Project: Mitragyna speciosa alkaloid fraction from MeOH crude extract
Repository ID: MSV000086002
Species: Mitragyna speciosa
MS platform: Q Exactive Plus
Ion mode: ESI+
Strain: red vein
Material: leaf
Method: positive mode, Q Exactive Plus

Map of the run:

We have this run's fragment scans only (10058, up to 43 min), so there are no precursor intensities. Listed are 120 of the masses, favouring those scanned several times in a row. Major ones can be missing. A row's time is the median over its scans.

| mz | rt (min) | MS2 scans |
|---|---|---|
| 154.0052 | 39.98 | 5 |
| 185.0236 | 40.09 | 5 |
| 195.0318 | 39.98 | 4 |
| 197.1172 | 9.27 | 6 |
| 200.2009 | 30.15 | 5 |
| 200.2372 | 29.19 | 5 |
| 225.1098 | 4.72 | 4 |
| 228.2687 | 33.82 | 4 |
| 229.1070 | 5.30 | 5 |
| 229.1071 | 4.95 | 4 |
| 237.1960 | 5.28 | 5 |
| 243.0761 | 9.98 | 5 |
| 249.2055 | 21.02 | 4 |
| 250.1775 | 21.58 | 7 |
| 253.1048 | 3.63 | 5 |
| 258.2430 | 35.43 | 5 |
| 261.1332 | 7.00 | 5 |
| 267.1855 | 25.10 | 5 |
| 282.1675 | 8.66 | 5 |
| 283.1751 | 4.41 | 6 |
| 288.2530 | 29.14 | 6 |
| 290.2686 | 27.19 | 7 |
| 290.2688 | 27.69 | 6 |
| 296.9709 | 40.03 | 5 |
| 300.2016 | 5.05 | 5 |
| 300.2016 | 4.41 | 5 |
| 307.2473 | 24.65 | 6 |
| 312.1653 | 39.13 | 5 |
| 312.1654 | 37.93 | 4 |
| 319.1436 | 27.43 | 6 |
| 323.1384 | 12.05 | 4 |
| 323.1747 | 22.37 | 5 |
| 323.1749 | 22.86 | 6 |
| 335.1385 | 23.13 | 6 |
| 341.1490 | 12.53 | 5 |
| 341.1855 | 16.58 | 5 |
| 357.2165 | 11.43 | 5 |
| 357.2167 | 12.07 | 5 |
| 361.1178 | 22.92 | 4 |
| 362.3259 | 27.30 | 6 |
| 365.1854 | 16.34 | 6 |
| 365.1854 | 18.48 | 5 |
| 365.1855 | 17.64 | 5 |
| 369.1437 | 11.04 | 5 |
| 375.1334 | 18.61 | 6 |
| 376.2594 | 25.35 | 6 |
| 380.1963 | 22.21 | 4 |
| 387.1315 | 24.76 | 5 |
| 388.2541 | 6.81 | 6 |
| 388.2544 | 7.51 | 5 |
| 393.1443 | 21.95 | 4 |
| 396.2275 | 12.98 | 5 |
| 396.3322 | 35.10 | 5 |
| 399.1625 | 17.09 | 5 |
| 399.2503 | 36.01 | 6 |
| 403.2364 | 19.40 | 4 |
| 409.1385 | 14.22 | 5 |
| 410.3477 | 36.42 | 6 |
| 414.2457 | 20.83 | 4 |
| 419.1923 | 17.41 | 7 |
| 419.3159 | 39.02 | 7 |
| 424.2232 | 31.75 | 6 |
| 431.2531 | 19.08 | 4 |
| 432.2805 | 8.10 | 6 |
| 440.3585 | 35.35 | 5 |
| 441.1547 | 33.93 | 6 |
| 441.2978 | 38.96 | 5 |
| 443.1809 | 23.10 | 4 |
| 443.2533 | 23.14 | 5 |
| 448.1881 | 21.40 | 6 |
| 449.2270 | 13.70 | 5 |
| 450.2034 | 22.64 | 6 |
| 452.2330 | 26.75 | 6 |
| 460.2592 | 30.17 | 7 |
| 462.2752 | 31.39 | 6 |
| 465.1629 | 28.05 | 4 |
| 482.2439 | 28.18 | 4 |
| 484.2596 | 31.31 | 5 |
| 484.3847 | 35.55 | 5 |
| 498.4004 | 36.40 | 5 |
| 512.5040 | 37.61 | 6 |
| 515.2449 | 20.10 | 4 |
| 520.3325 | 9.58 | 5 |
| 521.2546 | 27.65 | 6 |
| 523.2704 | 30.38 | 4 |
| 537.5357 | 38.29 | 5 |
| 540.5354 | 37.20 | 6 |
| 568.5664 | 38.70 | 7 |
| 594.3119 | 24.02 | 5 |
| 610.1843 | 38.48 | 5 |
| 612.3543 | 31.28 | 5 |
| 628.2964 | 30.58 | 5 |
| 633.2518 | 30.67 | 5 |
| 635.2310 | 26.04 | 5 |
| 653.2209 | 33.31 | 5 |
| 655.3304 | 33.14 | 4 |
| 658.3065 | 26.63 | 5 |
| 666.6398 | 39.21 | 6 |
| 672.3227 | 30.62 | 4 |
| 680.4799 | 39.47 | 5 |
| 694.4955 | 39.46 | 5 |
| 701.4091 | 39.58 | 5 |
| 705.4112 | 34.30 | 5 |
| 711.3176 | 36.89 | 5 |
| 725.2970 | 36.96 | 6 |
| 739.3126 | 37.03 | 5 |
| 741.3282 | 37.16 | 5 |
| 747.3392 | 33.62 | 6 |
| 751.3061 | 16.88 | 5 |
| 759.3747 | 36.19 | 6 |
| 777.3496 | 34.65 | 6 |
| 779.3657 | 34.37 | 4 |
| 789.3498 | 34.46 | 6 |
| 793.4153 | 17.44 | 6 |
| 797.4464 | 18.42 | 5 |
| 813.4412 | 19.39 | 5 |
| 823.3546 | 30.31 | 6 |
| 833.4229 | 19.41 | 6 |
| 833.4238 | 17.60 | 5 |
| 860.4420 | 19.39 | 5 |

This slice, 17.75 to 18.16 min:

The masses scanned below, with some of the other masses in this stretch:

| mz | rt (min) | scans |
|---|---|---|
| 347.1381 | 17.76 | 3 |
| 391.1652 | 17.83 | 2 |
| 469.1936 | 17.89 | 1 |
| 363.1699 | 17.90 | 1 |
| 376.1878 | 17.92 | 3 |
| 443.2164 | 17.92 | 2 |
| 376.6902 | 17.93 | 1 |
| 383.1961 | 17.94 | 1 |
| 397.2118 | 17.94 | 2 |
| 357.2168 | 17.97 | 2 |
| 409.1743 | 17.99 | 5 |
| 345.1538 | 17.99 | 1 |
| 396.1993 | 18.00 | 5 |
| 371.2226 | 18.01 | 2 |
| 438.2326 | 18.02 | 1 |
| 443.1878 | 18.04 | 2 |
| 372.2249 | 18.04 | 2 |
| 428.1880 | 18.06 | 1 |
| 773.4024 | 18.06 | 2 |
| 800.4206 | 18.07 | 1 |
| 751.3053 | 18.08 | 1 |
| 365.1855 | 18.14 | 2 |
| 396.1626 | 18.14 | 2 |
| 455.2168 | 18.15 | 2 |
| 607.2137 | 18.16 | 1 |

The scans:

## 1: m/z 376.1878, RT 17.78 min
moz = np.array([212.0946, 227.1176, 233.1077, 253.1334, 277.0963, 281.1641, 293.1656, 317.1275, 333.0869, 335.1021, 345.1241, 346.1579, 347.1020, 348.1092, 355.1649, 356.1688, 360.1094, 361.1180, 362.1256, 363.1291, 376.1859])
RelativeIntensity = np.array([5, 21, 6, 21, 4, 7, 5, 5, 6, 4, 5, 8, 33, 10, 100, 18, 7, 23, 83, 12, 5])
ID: Best ion formula, uncertain: C20H22N7O+. Some main peaks are unassigned, so the spectrum may be mixed.

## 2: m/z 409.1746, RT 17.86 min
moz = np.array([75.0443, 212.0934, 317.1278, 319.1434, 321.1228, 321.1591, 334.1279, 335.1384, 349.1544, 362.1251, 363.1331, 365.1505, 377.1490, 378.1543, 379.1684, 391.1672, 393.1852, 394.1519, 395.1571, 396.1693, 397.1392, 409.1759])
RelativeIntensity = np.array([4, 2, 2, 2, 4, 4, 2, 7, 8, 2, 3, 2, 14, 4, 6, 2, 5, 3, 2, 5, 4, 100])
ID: Best ion formula, uncertain: C23H25N2O5+. Confidence 0.81.
Peak formulas, by exact mass: 75.0443: C3H7O2+; 212.0934: C13H12N2O+•; 317.1278: C20H17N2O2+ (loss of C3H8O3); 319.1434: C20H19N2O2+ (loss of C3H6O3); 321.1228: C19H17N2O3+ (loss of C4H8O2); 321.1591: C20H21N2O2+ (loss of C3H4O3); 335.1384: C20H19N2O3+ (loss of C3H6O2); 349.1544: C21H21N2O3+ (loss of C2H4O2); 362.1251: C21H18N2O4+•; 363.1331: C21H19N2O4+ (loss of C2H6O); 365.1505: C21H21N2O4+ (loss of C2H4O); 377.1490: C22H21N2O4+ (loss of CH4O); 391.1672: C23H23N2O4+ (loss of H2O); 394.1519: C22H22N2O5+•; 396.1693: C22H24N2O5+•; 409.1759: C23H25N2O5+ (precursor)

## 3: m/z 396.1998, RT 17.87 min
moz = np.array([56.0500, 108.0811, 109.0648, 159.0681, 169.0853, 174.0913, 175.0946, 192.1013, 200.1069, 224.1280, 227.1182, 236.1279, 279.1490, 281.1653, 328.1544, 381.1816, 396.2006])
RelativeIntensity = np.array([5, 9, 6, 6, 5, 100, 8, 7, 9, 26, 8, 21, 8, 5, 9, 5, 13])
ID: Ion C23H27N2O4+, likely [M+H]+ of C23H26N2O4; structure open. What was isolated is the M+1 isotope of that ion. Confidence 0.79.

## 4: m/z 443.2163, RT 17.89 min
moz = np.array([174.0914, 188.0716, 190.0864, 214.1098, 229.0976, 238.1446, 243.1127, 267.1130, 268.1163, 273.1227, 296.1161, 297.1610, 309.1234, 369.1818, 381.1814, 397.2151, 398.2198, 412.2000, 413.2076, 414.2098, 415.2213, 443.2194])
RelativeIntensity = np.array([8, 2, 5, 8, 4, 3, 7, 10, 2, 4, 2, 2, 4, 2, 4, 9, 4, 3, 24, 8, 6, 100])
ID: Losses from the precursor: CO to 415.2213, CH2O to 413.2076.

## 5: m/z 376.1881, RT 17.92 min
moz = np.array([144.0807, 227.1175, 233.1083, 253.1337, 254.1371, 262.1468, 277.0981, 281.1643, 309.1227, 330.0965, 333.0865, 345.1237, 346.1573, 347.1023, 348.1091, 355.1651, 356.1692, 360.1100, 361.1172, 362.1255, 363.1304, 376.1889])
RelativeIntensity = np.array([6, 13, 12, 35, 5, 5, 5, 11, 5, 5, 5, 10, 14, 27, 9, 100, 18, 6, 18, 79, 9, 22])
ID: Best ion formula, uncertain: C20H22N7O+. Some main peaks are unassigned, so the spectrum may be mixed.

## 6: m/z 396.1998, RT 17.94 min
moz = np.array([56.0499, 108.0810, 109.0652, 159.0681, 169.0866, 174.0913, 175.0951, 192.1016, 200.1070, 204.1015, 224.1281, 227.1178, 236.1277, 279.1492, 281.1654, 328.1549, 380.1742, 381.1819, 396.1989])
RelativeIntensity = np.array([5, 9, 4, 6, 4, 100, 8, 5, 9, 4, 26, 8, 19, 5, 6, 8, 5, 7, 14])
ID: Ion C23H27N2O4+, likely [M+H]+ of C23H26N2O4; structure open. What was isolated is the M+1 isotope of that ion. Confidence 0.79.

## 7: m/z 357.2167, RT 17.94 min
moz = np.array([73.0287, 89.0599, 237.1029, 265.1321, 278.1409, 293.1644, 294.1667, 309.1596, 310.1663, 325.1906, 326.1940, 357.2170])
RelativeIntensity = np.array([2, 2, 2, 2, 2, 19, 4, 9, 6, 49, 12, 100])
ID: Formula candidates: C21H29N2O3+, score 0.49. Losses from the precursor: CH4O to 325.1906.

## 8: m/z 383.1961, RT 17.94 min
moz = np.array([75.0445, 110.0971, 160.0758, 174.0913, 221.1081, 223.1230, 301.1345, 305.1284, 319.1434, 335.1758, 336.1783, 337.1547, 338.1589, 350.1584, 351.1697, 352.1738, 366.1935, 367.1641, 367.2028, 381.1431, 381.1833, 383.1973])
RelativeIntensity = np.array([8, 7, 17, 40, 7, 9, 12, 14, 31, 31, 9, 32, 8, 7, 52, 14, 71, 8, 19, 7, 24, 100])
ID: The ion is C22H27N2O4+. Possibly formed in the source. Confidence 0.97.
Peak formulas, by exact mass: 75.0445: C3H7O2+; 110.0971: C7H12N+; 160.0758: C10H10NO+; 174.0913: C11H12NO+; 221.1081: C15H13N2+ (loss of C7H14O4); 223.1230: C15H15N2+ (loss of C7H12O4); 301.1345: C20H17N2O+; 305.1284: C19H17N2O2+; 319.1434: C20H19N2O2+; 335.1758: C21H23N2O2+ (loss of CH4O2); 337.1547: C20H21N2O3+ (loss of C2H6O); 351.1697: C21H23N2O3+ (loss of CH4O); 366.1935: C22H26N2O3+•; 367.1641: C21H23N2O4+ (loss of CH4); 383.1973: C22H27N2O4+ (precursor)

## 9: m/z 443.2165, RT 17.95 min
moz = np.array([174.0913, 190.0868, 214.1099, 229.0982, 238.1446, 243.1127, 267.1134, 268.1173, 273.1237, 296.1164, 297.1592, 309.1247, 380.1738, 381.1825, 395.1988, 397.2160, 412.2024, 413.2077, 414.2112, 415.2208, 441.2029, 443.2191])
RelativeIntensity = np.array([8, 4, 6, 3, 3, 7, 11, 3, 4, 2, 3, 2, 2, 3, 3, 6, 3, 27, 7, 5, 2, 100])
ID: Formula candidates: C24H31N2O6+, score 0.11. Losses from the precursor: CO to 415.2208, CH2O to 413.2077, C6H10O4 to 297.1592.

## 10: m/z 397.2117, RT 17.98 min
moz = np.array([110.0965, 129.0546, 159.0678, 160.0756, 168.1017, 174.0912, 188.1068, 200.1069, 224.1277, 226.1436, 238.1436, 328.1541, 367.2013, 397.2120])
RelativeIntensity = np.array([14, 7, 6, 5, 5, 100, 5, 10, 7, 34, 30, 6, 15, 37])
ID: The ion is C23H29N2O4+. Possibly formed in the source. Confidence 0.99.
Peak formulas, by exact mass: 110.0965: C7H12N+; 129.0546: C6H9O3+; 160.0756: C10H10NO+; 168.1017: C9H14NO2+; 174.0912: C11H12NO+; 188.1068: C12H14NO+; 200.1069: C13H14NO+ (loss of C10H15NO3); 224.1277: C12H18NO3+ (loss of C11H11NO); 226.1436: C12H20NO3+ (loss of C11H9NO); 238.1436: C13H20NO3+ (loss of C10H9NO); 328.1541: C19H22NO4+ (loss of C4H7N); 367.2013: C22H27N2O3+ (loss of CH2O); 397.2120: C23H29N2O4+ (precursor)

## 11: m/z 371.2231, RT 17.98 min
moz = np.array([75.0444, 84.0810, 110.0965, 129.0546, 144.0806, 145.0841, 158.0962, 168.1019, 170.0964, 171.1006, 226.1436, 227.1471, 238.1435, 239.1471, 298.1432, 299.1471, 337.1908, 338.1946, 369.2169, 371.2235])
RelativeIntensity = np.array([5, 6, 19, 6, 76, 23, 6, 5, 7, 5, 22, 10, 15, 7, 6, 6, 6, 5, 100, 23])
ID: Small ions: 170.0964 C12H12N+, 158.0962 C11H12N+, 144.0806 C10H10N+, 110.0965 C7H12N+, 84.0810 C5H10N+, 75.0444 C3H7O2+.

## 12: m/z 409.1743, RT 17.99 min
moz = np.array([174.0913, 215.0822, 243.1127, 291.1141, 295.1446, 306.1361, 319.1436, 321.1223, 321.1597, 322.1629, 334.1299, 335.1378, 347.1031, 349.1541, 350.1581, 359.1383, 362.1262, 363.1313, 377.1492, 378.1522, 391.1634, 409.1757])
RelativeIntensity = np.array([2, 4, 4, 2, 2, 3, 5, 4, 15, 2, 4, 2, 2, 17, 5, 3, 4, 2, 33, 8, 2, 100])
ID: Ion C23H25N2O5+, likely [M+H]+ of C23H24N2O5; structure open. Confidence 0.96.
Peak formulas, by exact mass: 174.0913: C11H12NO+; 215.0822: C12H11N2O2+ (loss of C11H14O3); 243.1127: C14H15N2O2+ (loss of C9H10O3); 291.1141: C18H15N2O2+ (loss of C5H10O3); 295.1446: C18H19N2O2+ (loss of C5H6O3); 319.1436: C20H19N2O2+ (loss of C3H6O3); 321.1223: C19H17N2O3+ (loss of C4H8O2); 321.1597: C20H21N2O2+ (loss of C3H4O3); 334.1299: C20H18N2O3+•; 335.1378: C20H19N2O3+ (loss of C3H6O2); 347.1031: C20H15N2O4+; 349.1541: C21H21N2O3+ (loss of C2H4O2); 359.1383: C22H19N2O3+; 362.1262: C21H18N2O4+•; 377.1492: C22H21N2O4+ (loss of CH4O); 391.1634: C23H23N2O4+ (loss of H2O); 409.1757: C23H25N2O5+ (precursor)

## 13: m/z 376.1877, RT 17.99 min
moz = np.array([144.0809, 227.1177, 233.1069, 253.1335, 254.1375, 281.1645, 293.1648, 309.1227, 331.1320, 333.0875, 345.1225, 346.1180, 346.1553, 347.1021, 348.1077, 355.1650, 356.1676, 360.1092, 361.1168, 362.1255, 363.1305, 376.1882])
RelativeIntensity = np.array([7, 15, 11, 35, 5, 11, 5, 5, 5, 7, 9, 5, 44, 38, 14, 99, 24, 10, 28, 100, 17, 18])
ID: Best ion formula, uncertain: C20H22N7O+. Some main peaks are unassigned, so the spectrum may be mixed.

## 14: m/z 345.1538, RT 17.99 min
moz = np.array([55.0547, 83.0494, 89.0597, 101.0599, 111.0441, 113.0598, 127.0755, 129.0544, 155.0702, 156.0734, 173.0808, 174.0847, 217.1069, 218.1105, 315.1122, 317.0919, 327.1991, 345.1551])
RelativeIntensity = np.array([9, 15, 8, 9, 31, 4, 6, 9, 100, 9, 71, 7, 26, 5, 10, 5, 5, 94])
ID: The ion is C16H25O8+. Confidence 0.92.
Peak formulas, by exact mass: 55.0547: C4H7+; 83.0494: C5H7O+; 89.0597: C4H9O2+; 101.0599: C5H9O2+; 111.0441: C6H7O2+; 113.0598: C6H9O2+; 127.0755: C7H11O2+; 129.0544: C6H9O3+; 155.0702: C8H11O3+ (loss of C8H14O5); 173.0808: C8H13O4+ (loss of C8H12O4); 217.1069: C10H17O5+ (loss of C6H8O3); 345.1551: C16H25O8+ (precursor)

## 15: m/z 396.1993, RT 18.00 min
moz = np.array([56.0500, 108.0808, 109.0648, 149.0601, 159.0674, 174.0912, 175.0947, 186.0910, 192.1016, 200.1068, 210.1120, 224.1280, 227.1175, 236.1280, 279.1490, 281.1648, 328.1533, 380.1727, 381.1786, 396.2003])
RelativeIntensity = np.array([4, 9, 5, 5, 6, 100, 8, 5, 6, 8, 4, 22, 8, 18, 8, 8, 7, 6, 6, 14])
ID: Ion C23H27N2O4+, likely [M+H]+ of C23H26N2O4; structure open. What was isolated is the M+1 isotope of that ion. Confidence 0.78.

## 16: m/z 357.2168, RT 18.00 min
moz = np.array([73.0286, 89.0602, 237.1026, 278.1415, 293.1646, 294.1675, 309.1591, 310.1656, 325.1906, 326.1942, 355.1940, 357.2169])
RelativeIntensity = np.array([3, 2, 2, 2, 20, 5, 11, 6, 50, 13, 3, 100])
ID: Formula candidates: C21H29N2O3+, score 0.50. Losses from the precursor: CH4O to 325.1906. Small ions: 73.0286 C3H5O2+.

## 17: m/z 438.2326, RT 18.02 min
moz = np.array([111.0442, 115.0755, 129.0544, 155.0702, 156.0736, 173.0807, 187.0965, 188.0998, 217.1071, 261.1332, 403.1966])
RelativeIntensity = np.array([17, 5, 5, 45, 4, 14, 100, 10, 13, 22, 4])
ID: Ion C19H36NO10+, likely [M+NH4]+ of C19H32O10; structure open. Confidence 0.98.
Peak formulas, by exact mass: 111.0442: C6H7O2+; 115.0755: C6H11O2+; 129.0544: C6H9O3+; 155.0702: C8H11O3+; 173.0807: C8H13O4+; 187.0965: C9H15O4+; 217.1071: C10H17O5+; 261.1332: C12H21O6+ (loss of C7H15NO4); 403.1966: C19H31O9+ (loss of H2O + NH3)

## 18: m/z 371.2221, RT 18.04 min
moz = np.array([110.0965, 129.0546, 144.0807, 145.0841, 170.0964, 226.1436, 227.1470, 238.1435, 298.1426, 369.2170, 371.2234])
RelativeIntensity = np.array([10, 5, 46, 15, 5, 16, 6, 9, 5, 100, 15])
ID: Small ions: 144.0807 C10H10N+, 110.0965 C7H12N+.

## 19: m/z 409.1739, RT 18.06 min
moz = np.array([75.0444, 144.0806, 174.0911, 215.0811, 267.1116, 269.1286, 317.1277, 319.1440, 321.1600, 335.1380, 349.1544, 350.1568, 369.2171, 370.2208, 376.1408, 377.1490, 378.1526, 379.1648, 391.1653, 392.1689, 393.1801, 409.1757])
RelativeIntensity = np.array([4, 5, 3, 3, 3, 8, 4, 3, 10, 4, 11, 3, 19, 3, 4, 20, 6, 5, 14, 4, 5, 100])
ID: Ion C23H25N2O5+, likely [M+H]+ of C23H24N2O5; structure open. This scan alone may not settle the call. Confidence 0.88.
Peak formulas, by exact mass: 75.0444: C3H7O2+; 144.0806: C10H10N+; 174.0911: C11H12NO+; 215.0811: C12H11N2O2+ (loss of C11H14O3); 267.1116: C16H15N2O2+ (loss of C7H10O3); 269.1286: C16H17N2O2+ (loss of C7H8O3); 317.1277: C20H17N2O2+ (loss of C3H8O3); 319.1440: C20H19N2O2+ (loss of C3H6O3); 321.1600: C20H21N2O2+ (loss of C3H4O3); 335.1380: C20H19N2O3+ (loss of C3H6O2); 349.1544: C21H21N2O3+ (loss of C2H4O2); 376.1408: C22H20N2O4+•; 377.1490: C22H21N2O4+ (loss of CH4O); 379.1648: C22H23N2O4+ (loss of CH2O); 391.1653: C23H23N2O4+ (loss of H2O); 409.1757: C23H25N2O5+ (precursor)

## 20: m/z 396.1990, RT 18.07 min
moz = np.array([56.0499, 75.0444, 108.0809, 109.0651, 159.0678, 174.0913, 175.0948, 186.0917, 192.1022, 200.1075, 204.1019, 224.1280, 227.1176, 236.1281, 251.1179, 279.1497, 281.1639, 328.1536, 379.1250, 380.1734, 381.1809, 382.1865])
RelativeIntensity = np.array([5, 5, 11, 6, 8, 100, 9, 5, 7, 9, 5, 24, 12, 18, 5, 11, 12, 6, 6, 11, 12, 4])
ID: Ion C23H27N2O4+, likely [M+H]+ of C23H26N2O4; structure open. What was isolated is the M+1 isotope of that ion. Confidence 0.79.

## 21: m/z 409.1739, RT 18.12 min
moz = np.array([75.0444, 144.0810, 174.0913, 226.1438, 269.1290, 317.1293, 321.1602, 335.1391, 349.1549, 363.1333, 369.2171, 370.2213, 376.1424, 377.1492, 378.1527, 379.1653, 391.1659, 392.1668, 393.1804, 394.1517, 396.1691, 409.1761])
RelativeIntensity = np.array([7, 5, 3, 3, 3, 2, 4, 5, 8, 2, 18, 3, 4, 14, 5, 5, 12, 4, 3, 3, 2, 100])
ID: Ion C23H25N2O5+, likely [M+H]+ of C23H24N2O5; structure open. This scan alone may not settle the call. Confidence 0.84.
Peak formulas, by exact mass: 75.0444: C3H7O2+; 144.0810: C10H10N+; 174.0913: C11H12NO+; 269.1290: C16H17N2O2+ (loss of C7H8O3); 317.1293: C20H17N2O2+ (loss of C3H8O3); 321.1602: C20H21N2O2+ (loss of C3H4O3); 335.1391: C20H19N2O3+ (loss of C3H6O2); 349.1549: C21H21N2O3+ (loss of C2H4O2); 363.1333: C21H19N2O4+ (loss of C2H6O); 376.1424: C22H20N2O4+•; 377.1492: C22H21N2O4+ (loss of CH4O); 379.1653: C22H23N2O4+ (loss of CH2O); 391.1659: C23H23N2O4+ (loss of H2O); 394.1517: C22H22N2O5+•; 396.1691: C22H24N2O5+•; 409.1761: C23H25N2O5+ (precursor)

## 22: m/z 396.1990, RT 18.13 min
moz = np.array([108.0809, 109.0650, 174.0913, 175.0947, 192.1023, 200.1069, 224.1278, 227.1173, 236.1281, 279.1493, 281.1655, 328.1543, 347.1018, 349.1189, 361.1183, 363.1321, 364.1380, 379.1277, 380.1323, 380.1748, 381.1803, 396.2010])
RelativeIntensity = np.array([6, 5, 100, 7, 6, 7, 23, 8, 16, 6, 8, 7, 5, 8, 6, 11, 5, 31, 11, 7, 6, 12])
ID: Ion C23H27N2O4+, likely [M+H]+ of C23H26N2O4; structure open. What was isolated is the M+1 isotope of that ion. Confidence 0.80.

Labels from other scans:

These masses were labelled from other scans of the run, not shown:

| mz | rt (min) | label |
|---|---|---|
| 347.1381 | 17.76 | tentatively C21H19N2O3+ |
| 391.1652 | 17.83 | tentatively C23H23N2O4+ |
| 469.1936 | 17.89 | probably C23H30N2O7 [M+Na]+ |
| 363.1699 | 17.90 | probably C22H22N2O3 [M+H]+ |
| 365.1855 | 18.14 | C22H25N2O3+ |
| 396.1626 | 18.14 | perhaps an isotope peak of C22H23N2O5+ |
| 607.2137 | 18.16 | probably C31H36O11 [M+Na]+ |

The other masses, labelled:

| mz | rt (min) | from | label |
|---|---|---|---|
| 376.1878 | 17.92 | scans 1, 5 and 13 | tentatively C20H22N7O+ (the spectrum may be mixed) |
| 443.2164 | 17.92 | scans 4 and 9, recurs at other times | unknown (perhaps background, or a peak's tail) |
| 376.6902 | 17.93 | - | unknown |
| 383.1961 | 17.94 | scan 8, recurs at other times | C22H27N2O4+ (perhaps background, or a peak's tail) |
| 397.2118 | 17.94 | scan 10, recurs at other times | C23H29N2O4+ (perhaps background, or a peak's tail) |
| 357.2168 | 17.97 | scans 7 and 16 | unknown |
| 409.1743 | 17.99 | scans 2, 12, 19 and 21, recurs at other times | probably C23H24N2O5 [M+H]+ (perhaps background, or a peak's tail) |
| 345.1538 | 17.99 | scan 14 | C16H25O8+ |
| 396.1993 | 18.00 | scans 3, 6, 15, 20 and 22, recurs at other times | perhaps an isotope peak of C23H27N2O4+ (perhaps background, or a peak's tail) |
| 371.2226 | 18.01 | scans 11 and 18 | unknown |
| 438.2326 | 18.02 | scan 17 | probably C19H32O10 [M+NH4]+ |
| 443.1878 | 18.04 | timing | probably [M+Na]+ of the molecule that gives 438.2326 (C19H32O10) |
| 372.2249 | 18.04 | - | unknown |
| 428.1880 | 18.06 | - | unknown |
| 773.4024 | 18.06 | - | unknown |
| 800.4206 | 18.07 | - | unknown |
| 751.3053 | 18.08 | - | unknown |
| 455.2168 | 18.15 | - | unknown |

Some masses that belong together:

- At 18.02 min, 2 masses probably come from one molecule, C19H32O10: 438.2326 [M+NH4]+ and 443.1878 [M+Na]+.